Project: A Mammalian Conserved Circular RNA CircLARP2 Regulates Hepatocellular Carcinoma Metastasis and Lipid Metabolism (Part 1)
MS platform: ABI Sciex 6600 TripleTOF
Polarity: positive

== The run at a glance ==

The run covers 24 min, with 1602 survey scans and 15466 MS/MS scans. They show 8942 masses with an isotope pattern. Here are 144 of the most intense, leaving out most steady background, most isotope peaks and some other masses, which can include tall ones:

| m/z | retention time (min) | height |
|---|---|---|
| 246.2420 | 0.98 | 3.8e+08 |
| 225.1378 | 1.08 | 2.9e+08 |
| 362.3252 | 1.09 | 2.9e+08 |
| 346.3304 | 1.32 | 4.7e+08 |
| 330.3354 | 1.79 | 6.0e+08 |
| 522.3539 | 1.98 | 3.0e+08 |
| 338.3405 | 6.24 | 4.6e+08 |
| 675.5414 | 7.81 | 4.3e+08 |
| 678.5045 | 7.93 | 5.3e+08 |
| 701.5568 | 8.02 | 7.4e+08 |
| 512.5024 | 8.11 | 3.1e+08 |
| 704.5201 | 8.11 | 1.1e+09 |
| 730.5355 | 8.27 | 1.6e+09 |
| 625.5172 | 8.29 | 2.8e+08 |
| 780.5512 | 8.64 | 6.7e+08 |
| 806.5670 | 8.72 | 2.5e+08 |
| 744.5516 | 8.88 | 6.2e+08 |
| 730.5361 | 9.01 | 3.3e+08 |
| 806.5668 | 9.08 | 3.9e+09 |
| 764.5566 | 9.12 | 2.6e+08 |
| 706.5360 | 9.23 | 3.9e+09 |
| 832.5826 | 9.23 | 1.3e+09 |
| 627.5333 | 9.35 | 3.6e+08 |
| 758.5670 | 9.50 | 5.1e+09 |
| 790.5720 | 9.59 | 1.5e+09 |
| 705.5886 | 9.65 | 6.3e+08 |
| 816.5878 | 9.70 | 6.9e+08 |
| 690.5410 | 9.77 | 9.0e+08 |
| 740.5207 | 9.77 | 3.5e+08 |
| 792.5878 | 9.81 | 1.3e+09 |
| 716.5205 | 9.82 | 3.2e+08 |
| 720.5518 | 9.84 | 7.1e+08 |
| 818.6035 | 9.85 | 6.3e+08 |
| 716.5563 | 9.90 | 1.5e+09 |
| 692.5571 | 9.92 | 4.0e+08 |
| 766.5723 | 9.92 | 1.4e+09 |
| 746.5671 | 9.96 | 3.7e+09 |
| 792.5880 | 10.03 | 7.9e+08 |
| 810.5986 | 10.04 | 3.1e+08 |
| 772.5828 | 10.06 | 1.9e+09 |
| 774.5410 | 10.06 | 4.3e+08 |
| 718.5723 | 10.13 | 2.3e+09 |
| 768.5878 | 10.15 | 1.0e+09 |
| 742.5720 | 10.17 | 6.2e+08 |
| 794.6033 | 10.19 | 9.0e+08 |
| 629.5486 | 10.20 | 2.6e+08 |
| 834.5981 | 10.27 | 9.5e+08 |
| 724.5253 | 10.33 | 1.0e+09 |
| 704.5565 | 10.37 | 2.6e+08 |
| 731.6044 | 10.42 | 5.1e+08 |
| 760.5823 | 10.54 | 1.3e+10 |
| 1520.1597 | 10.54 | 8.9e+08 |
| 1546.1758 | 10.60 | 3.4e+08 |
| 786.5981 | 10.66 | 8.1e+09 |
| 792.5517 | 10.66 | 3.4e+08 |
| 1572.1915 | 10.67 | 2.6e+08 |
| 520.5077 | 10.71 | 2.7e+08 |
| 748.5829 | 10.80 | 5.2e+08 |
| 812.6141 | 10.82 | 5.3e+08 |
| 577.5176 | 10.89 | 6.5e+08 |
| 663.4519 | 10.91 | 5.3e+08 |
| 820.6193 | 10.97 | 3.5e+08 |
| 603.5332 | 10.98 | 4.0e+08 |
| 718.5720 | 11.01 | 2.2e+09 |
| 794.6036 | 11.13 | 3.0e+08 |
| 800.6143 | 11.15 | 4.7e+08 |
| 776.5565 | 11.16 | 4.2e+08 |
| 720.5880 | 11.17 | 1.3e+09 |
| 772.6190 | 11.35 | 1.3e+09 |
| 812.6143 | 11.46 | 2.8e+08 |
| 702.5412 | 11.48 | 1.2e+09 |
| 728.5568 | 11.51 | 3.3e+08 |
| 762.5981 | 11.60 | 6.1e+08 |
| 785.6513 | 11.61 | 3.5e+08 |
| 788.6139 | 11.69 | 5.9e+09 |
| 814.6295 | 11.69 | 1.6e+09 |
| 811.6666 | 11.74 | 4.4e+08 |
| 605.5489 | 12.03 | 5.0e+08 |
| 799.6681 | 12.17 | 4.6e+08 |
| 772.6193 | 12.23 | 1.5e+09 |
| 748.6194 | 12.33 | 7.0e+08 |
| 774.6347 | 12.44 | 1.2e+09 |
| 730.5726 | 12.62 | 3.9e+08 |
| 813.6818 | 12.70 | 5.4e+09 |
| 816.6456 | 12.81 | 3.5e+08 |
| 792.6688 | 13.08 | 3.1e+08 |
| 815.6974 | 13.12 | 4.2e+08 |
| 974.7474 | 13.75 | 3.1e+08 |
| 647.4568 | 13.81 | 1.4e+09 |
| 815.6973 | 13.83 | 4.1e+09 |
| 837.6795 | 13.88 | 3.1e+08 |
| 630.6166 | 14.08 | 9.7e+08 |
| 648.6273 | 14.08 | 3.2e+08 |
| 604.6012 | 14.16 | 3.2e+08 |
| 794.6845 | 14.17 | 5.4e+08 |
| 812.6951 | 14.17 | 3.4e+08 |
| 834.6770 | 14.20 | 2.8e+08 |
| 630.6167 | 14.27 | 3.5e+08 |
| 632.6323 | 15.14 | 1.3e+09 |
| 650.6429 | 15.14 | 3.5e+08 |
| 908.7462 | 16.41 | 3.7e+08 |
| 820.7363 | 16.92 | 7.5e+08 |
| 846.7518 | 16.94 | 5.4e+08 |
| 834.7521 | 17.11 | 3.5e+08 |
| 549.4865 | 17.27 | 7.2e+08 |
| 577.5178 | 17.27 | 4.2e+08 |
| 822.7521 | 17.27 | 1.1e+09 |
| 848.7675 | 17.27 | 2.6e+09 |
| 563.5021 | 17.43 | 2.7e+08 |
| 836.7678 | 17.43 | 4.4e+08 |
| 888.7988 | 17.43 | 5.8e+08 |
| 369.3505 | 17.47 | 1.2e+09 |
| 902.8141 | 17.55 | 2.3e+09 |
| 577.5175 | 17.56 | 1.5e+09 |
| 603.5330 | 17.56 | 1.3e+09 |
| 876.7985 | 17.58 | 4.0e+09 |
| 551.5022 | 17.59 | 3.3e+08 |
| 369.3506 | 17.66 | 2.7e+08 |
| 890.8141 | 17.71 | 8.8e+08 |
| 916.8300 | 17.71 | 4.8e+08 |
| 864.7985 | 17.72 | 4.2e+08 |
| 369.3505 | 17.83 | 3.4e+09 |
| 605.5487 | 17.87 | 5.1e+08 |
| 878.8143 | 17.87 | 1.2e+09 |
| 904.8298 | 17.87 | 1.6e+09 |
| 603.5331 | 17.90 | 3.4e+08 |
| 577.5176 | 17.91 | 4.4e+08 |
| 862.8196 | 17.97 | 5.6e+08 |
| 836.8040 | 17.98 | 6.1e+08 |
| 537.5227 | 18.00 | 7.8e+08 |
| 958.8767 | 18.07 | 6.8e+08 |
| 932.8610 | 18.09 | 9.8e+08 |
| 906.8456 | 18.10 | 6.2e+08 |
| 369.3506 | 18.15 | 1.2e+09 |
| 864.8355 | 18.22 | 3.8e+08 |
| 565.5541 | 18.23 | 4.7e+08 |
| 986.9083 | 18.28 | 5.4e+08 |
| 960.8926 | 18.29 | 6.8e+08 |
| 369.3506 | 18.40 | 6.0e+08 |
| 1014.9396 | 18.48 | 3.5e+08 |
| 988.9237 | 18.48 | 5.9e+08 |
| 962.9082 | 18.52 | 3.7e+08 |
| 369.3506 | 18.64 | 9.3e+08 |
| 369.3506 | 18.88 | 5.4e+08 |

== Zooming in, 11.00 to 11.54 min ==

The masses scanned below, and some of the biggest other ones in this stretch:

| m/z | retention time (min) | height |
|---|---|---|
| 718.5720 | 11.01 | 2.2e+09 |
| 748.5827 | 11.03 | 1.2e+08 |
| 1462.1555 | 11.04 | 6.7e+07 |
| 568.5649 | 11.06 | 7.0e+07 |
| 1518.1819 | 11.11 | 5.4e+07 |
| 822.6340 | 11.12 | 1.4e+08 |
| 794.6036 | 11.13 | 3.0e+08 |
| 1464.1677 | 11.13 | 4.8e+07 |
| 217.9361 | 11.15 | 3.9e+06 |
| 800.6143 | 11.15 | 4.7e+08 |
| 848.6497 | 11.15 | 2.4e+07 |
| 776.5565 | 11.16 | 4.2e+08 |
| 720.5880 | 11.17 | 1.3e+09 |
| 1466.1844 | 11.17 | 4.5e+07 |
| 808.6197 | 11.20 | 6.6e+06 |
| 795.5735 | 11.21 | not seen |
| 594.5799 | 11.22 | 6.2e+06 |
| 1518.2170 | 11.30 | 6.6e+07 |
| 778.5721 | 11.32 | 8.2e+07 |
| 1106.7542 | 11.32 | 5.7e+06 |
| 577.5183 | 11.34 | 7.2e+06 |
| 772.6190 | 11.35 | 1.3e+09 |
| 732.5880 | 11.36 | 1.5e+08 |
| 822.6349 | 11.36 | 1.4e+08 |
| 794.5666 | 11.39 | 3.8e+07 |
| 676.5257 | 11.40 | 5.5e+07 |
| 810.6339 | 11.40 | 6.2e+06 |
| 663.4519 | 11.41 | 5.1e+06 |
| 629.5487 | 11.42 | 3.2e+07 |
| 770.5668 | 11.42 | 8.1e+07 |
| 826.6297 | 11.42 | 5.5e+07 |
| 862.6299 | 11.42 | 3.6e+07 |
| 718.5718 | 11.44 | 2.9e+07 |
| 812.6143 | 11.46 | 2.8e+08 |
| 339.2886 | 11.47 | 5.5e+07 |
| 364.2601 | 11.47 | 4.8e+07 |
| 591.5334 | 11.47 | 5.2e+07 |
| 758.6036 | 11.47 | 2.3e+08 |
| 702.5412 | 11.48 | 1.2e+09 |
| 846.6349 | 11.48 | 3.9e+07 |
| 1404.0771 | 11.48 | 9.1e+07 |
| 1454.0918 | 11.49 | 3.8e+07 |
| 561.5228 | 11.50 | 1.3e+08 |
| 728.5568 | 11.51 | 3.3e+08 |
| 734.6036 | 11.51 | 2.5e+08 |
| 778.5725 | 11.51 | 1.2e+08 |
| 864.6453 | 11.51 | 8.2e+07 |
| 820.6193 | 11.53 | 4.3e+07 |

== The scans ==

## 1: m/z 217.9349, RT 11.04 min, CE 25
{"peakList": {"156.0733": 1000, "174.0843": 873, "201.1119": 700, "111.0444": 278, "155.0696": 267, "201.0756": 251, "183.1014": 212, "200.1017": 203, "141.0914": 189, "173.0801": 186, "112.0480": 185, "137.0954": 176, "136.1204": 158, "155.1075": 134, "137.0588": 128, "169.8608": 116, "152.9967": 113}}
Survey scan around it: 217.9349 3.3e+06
No confident match or formula.

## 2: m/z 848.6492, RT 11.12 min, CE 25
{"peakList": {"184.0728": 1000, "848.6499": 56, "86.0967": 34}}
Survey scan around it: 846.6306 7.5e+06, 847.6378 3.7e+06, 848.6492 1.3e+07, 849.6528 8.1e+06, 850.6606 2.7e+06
Likely formula C50H90NO7P ([M+H]+, ion C50H91NO7P+).
Assigned peaks:
184.0728 C5H15NO4P+
848.6499 C50H91NO7P+ (precursor)

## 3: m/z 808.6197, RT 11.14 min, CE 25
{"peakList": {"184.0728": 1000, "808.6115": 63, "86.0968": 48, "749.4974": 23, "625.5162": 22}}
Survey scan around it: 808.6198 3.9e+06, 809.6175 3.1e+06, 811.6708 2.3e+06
Tentative composition C47H87NO7P+. Likely class: Glycerophospholipids.
Assigned peaks:
86.0968 C5H12N+
184.0728 C5H15NO4P+

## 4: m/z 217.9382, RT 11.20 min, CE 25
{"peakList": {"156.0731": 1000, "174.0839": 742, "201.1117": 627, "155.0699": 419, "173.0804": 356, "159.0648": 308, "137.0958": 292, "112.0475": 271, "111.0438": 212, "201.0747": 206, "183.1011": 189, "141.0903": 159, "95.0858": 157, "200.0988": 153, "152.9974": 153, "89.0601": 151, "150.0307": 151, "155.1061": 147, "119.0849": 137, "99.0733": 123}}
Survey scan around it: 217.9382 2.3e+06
Unknown.

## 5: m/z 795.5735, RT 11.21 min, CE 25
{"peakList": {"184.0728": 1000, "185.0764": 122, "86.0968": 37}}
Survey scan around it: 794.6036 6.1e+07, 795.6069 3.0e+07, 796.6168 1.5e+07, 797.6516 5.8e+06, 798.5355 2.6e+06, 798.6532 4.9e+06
Tentative composition C45H81NO8P+.

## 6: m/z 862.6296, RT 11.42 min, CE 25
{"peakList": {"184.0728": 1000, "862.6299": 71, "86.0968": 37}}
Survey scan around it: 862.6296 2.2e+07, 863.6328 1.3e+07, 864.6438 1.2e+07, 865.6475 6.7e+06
Likely formula C50H88NO8P ([M+H]+, ion C50H89NO8P+). Likely class: Glycerophospholipids.
Assigned peaks:
184.0728 C5H15NO4P+
862.6299 C50H89NO8P+ (precursor)

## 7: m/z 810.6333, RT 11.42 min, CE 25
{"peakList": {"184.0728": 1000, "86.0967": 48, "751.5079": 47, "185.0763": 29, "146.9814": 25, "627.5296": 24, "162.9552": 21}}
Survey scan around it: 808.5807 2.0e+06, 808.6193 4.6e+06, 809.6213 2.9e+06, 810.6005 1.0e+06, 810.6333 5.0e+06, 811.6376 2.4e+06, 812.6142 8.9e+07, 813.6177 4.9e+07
The ion is C47H89NO7P+. Likely class: Glycerophospholipids.
Assigned peaks:
86.0967 C5H12N+
184.0728 C5H15NO4P+

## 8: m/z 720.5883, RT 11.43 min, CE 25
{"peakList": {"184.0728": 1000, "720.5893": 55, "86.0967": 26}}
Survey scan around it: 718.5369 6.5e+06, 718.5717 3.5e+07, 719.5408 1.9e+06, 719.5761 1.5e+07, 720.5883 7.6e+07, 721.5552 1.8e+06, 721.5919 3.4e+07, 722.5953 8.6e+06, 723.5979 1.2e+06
[M+H]+ of PC O-32:0, C40H82NO7P.
Assigned peaks:
184.0728 C5H15NO4P+
720.5893 C40H83NO7P+ (precursor)

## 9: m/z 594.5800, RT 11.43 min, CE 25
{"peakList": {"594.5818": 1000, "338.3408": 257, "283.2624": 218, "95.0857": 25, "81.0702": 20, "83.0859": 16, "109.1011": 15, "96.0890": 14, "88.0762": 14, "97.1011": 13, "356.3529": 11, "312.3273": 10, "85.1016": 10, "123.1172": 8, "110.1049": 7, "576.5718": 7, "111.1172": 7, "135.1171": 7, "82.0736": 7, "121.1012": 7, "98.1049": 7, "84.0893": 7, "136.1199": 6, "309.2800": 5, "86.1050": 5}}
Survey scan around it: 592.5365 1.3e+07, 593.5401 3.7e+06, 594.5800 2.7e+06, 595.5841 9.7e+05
The ion is C38H76NO3+.
Assigned peaks:
81.0702 C6H9+
83.0859 C6H11+
88.0762 C4H10NO+
95.0857 C7H11+
97.1011 C7H13+
109.1011 C8H13+
283.2624 C18H35O2+
338.3408 C22H44NO+
356.3529 C22H46NO2+
594.5818 C38H76NO3+ (precursor)

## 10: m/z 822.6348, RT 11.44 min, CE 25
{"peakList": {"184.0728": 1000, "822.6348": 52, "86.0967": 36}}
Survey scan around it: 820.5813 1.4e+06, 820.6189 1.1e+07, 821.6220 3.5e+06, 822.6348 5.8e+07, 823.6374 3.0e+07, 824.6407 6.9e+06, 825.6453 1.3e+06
Likely formula C48H88NO7P ([M+H]+, ion C48H89NO7P+). Likely class: Glycerophospholipids.
Assigned peaks:
184.0728 C5H15NO4P+
822.6348 C48H89NO7P+ (precursor)

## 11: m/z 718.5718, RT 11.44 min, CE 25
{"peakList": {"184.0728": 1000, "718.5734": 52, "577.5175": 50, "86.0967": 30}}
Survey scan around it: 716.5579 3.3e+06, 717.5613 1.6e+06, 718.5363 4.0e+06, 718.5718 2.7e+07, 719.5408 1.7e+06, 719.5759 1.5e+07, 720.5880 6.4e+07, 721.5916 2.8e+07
Likely formula C40H80NO7P ([M+H]+, ion C40H81NO7P+). Likely class: Glycerophospholipids.
Assigned peaks:
184.0728 C5H15NO4P+
577.5175 C37H69O4+
718.5734 C40H81NO7P+ (precursor)

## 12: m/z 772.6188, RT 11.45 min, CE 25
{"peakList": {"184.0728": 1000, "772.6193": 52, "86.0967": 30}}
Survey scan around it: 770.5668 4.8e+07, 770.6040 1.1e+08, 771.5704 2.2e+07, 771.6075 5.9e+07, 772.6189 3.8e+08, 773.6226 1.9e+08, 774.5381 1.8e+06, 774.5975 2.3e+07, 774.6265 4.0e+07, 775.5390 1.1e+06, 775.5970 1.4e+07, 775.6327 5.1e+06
[M+H]+ of PC O-36:2, C44H86NO7P.
Assigned peaks:
184.0728 C5H15NO4P+
772.6193 C44H87NO7P+ (precursor)

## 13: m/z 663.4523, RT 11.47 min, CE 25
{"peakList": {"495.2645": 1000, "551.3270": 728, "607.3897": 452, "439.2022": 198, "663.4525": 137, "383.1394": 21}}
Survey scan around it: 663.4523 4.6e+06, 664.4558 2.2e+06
[M+H]+ of Tris(2,4-di-tert-butylphenyl)phosphate (C42H63O4P); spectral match. CC(C)(C)c1ccc(OP(=O)(Oc2ccc(C(C)(C)C)cc2C(C)(C)C)Oc2ccc(C(C)(C)C)cc2C(C)(C)C)c(C(C)(C)C)c1. Compound class: Organic acids and derivatives > Organic phosphoric acids and derivatives.
Assigned peaks:
439.2022 C26H32O4P+
495.2645 C30H40O4P+ loss of C12H24
551.3270 C34H48O4P+ loss of C8H16
607.3897 C38H56O4P+ loss of C4H8
663.4525 C42H64O4P+ (precursor)

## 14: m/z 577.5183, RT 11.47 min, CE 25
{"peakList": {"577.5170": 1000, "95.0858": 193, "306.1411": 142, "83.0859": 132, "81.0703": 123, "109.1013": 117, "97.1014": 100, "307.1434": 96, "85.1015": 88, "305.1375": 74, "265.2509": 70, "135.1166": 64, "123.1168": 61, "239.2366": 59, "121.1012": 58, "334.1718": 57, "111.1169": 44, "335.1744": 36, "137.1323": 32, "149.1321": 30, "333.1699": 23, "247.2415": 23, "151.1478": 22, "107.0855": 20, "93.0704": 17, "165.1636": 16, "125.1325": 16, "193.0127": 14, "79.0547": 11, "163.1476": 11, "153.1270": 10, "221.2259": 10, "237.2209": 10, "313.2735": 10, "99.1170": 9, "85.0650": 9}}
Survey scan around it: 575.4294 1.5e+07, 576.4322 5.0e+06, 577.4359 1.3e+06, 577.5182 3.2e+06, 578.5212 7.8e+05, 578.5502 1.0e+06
The ion is C37H69O4+. Likely class: Glycerolipids.
Assigned peaks:
79.0547 C6H7+
81.0703 C6H9+
83.0859 C6H11+
85.0650 C5H9O+
85.1015 C6H13+
93.0704 C7H9+
95.0858 C7H11+
97.1014 C7H13+
99.1170 C7H15+
107.0855 C8H11+
109.1013 C8H13+
111.1169 C8H15+
121.1012 C9H13+
123.1168 C9H15+
125.1325 C9H17+
135.1166 C10H15+
137.1323 C10H17+
149.1321 C11H17+
151.1478 C11H19+
153.1270 C10H17O+
163.1476 C12H19+
165.1636 C12H21+
221.2259 C16H29+
237.2209 C16H29O+
239.2366 C16H31O+
247.2415 C18H31+
313.2735 C19H37O3+
577.5170 C37H69O4+ (precursor)

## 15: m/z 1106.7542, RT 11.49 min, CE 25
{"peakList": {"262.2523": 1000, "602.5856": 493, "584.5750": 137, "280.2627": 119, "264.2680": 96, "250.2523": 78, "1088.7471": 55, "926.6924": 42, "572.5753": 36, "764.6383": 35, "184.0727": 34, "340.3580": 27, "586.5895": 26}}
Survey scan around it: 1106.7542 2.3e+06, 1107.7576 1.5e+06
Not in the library, but it fragments like Hex2Cer 40:2;O2 offset by +162.0528 = +C6H10O5. So [M+H]+ of C58H107NO18. The formula is firmer than the structure.
Assigned peaks:
250.2523 C17H32N+
262.2523 C18H32N+
280.2627 C18H34NO+

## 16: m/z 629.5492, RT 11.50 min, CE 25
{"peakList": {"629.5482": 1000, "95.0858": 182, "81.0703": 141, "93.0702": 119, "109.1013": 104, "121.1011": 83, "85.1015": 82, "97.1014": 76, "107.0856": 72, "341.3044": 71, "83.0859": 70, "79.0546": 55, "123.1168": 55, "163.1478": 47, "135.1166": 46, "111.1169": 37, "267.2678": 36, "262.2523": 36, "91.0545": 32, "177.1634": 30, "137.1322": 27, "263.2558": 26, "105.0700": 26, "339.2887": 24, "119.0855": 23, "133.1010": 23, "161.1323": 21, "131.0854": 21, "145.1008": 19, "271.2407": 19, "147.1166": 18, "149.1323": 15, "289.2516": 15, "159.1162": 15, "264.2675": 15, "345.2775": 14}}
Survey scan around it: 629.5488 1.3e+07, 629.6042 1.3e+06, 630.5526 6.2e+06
The ion is C41H73O4+. Likely class: Glycerolipids.
Assigned peaks:
79.0546 C6H7+
81.0703 C6H9+
83.0859 C6H11+
85.1015 C6H13+
91.0545 C7H7+
93.0702 C7H9+
95.0858 C7H11+
97.1014 C7H13+
105.0700 C8H9+
107.0856 C8H11+
109.1013 C8H13+
111.1169 C8H15+
119.0855 C9H11+
121.1011 C9H13+
123.1168 C9H15+
131.0854 C10H11+
133.1010 C10H13+
135.1166 C10H15+
137.1322 C10H17+
145.1008 C11H13+
147.1166 C11H15+
149.1323 C11H17+
159.1162 C12H15+
161.1323 C12H17+
163.1478 C12H19+
177.1634 C13H21+
267.2678 C18H35O+
339.2887 C21H39O3+
341.3044 C21H41O3+
629.5482 C41H73O4+ (precursor)

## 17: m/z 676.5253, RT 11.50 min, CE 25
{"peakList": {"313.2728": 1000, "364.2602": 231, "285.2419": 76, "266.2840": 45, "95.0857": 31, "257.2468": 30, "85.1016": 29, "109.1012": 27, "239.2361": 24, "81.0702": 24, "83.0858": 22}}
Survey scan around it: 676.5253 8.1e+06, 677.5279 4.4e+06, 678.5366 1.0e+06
Likely formula C37H74NO7P ([M+H]+, ion C37H75NO7P+). Likely class: Glycerophospholipids.
Assigned peaks:
266.2840 C18H36N+
285.2419 C17H33O3+
313.2728 C19H37O3+
364.2602 C18H39NO4P+

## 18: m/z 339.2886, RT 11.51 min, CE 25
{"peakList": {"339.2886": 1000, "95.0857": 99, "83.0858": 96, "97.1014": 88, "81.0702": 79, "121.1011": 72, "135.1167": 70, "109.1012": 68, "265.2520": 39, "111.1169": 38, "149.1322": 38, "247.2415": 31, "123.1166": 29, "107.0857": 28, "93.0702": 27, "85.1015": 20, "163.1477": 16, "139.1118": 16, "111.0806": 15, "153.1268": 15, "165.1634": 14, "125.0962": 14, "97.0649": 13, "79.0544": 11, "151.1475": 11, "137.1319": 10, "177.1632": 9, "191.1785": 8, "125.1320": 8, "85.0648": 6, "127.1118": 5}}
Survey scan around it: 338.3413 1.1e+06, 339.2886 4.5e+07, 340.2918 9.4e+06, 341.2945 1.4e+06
The ion is C21H39O3+. Likely class: Glycerolipids. Possibly formed in the source.
Assigned peaks:
79.0544 C6H7+
81.0702 C6H9+
83.0858 C6H11+
85.0648 C5H9O+
85.1015 C6H13+
93.0702 C7H9+
95.0857 C7H11+
97.0649 C6H9O+
97.1014 C7H13+
107.0857 C8H11+
109.1012 C8H13+
111.0806 C7H11O+
111.1169 C8H15+
121.1011 C9H13+
123.1166 C9H15+
125.0962 C8H13O+
125.1320 C9H17+
127.1118 C8H15O+
135.1167 C10H15+
137.1319 C10H17+
139.1118 C9H15O+
149.1322 C11H17+ loss of C10H22O3
151.1475 C11H19+ loss of C10H20O3
153.1268 C10H17O+ loss of C11H22O2
163.1477 C12H19+ loss of C9H20O3
165.1634 C12H21+ loss of C9H18O3
177.1632 C13H21+ loss of C8H18O3
191.1785 C14H23+ loss of C7H16O3
247.2415 C18H31+ loss of C3H8O3
265.2520 C18H33O+ loss of C3H6O2
339.2886 C21H39O3+ (precursor)

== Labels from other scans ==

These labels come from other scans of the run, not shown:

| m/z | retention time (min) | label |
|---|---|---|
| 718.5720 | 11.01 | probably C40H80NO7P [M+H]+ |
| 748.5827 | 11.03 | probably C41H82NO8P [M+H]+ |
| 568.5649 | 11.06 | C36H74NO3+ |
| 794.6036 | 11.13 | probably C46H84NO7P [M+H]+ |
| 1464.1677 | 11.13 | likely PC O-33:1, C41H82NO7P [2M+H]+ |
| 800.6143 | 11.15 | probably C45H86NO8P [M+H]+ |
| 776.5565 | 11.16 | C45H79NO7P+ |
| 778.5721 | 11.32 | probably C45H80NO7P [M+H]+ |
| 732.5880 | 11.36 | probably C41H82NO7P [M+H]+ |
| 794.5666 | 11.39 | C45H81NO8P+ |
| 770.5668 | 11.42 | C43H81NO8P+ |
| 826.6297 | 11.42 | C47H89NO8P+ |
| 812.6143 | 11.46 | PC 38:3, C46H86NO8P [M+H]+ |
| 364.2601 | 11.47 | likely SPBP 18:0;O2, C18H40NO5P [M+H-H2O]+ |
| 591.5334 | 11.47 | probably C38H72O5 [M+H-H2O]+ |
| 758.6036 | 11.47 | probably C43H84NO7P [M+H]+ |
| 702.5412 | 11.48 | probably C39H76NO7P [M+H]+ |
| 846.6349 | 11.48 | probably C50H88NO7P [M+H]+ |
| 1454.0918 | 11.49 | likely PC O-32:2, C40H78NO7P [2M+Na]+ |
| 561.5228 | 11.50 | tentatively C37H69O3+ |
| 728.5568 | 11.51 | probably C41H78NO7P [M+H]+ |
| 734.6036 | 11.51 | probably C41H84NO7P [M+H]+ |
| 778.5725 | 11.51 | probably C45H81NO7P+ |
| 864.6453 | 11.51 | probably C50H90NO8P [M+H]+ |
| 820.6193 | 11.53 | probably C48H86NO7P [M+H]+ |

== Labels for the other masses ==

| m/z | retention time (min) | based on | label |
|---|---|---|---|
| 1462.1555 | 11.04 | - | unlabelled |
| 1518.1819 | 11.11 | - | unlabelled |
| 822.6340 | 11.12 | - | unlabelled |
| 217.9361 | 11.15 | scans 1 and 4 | unlabelled |
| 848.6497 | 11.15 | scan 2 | probably C50H90NO7P [M+H]+ |
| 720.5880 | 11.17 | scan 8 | PC O-32:0, C40H82NO7P [M+H]+ |
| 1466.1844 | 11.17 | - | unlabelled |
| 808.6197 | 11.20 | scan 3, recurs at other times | tentatively C47H87NO7P+ (perhaps background, or a peak's tail) |
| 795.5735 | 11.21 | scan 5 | perhaps an isotope peak of C45H81NO8P+ (not in the survey scan, so doubtful) |
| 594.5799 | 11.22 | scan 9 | C38H76NO3+ |
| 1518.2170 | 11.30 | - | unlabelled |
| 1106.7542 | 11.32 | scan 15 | probably C58H107NO18 [M+H]+ |
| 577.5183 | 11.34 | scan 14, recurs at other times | C37H69O4+ (perhaps background, or a peak's tail) |
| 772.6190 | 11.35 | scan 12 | PC O-36:2, C44H86NO7P [M+H]+ |
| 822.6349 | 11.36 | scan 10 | probably C48H88NO7P [M+H]+ |
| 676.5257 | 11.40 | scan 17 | probably C37H74NO7P [M+H]+ |
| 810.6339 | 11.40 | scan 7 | C47H89NO7P+ |
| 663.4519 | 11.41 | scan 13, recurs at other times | putatively Tris(2,4-di-tert-butylphenyl)phosphate, C42H63O4P [M+H]+, usually a lab contaminant (perhaps background, or a peak's tail) |
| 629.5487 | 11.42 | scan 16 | C41H73O4+ |
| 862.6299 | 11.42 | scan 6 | probably C50H88NO8P [M+H]+ |
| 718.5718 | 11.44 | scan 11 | probably C40H80NO7P [M+H]+ |
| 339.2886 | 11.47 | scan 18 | C21H39O3+ |
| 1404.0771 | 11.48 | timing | probably [2M+H]+ of the molecule that gives 702.5412 (C39H76NO7P) |

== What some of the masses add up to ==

- At 11.48 min, 2 masses probably come from one molecule, C39H76NO7P: 702.5412 [M+H]+ and 1404.0771 [2M+H]+.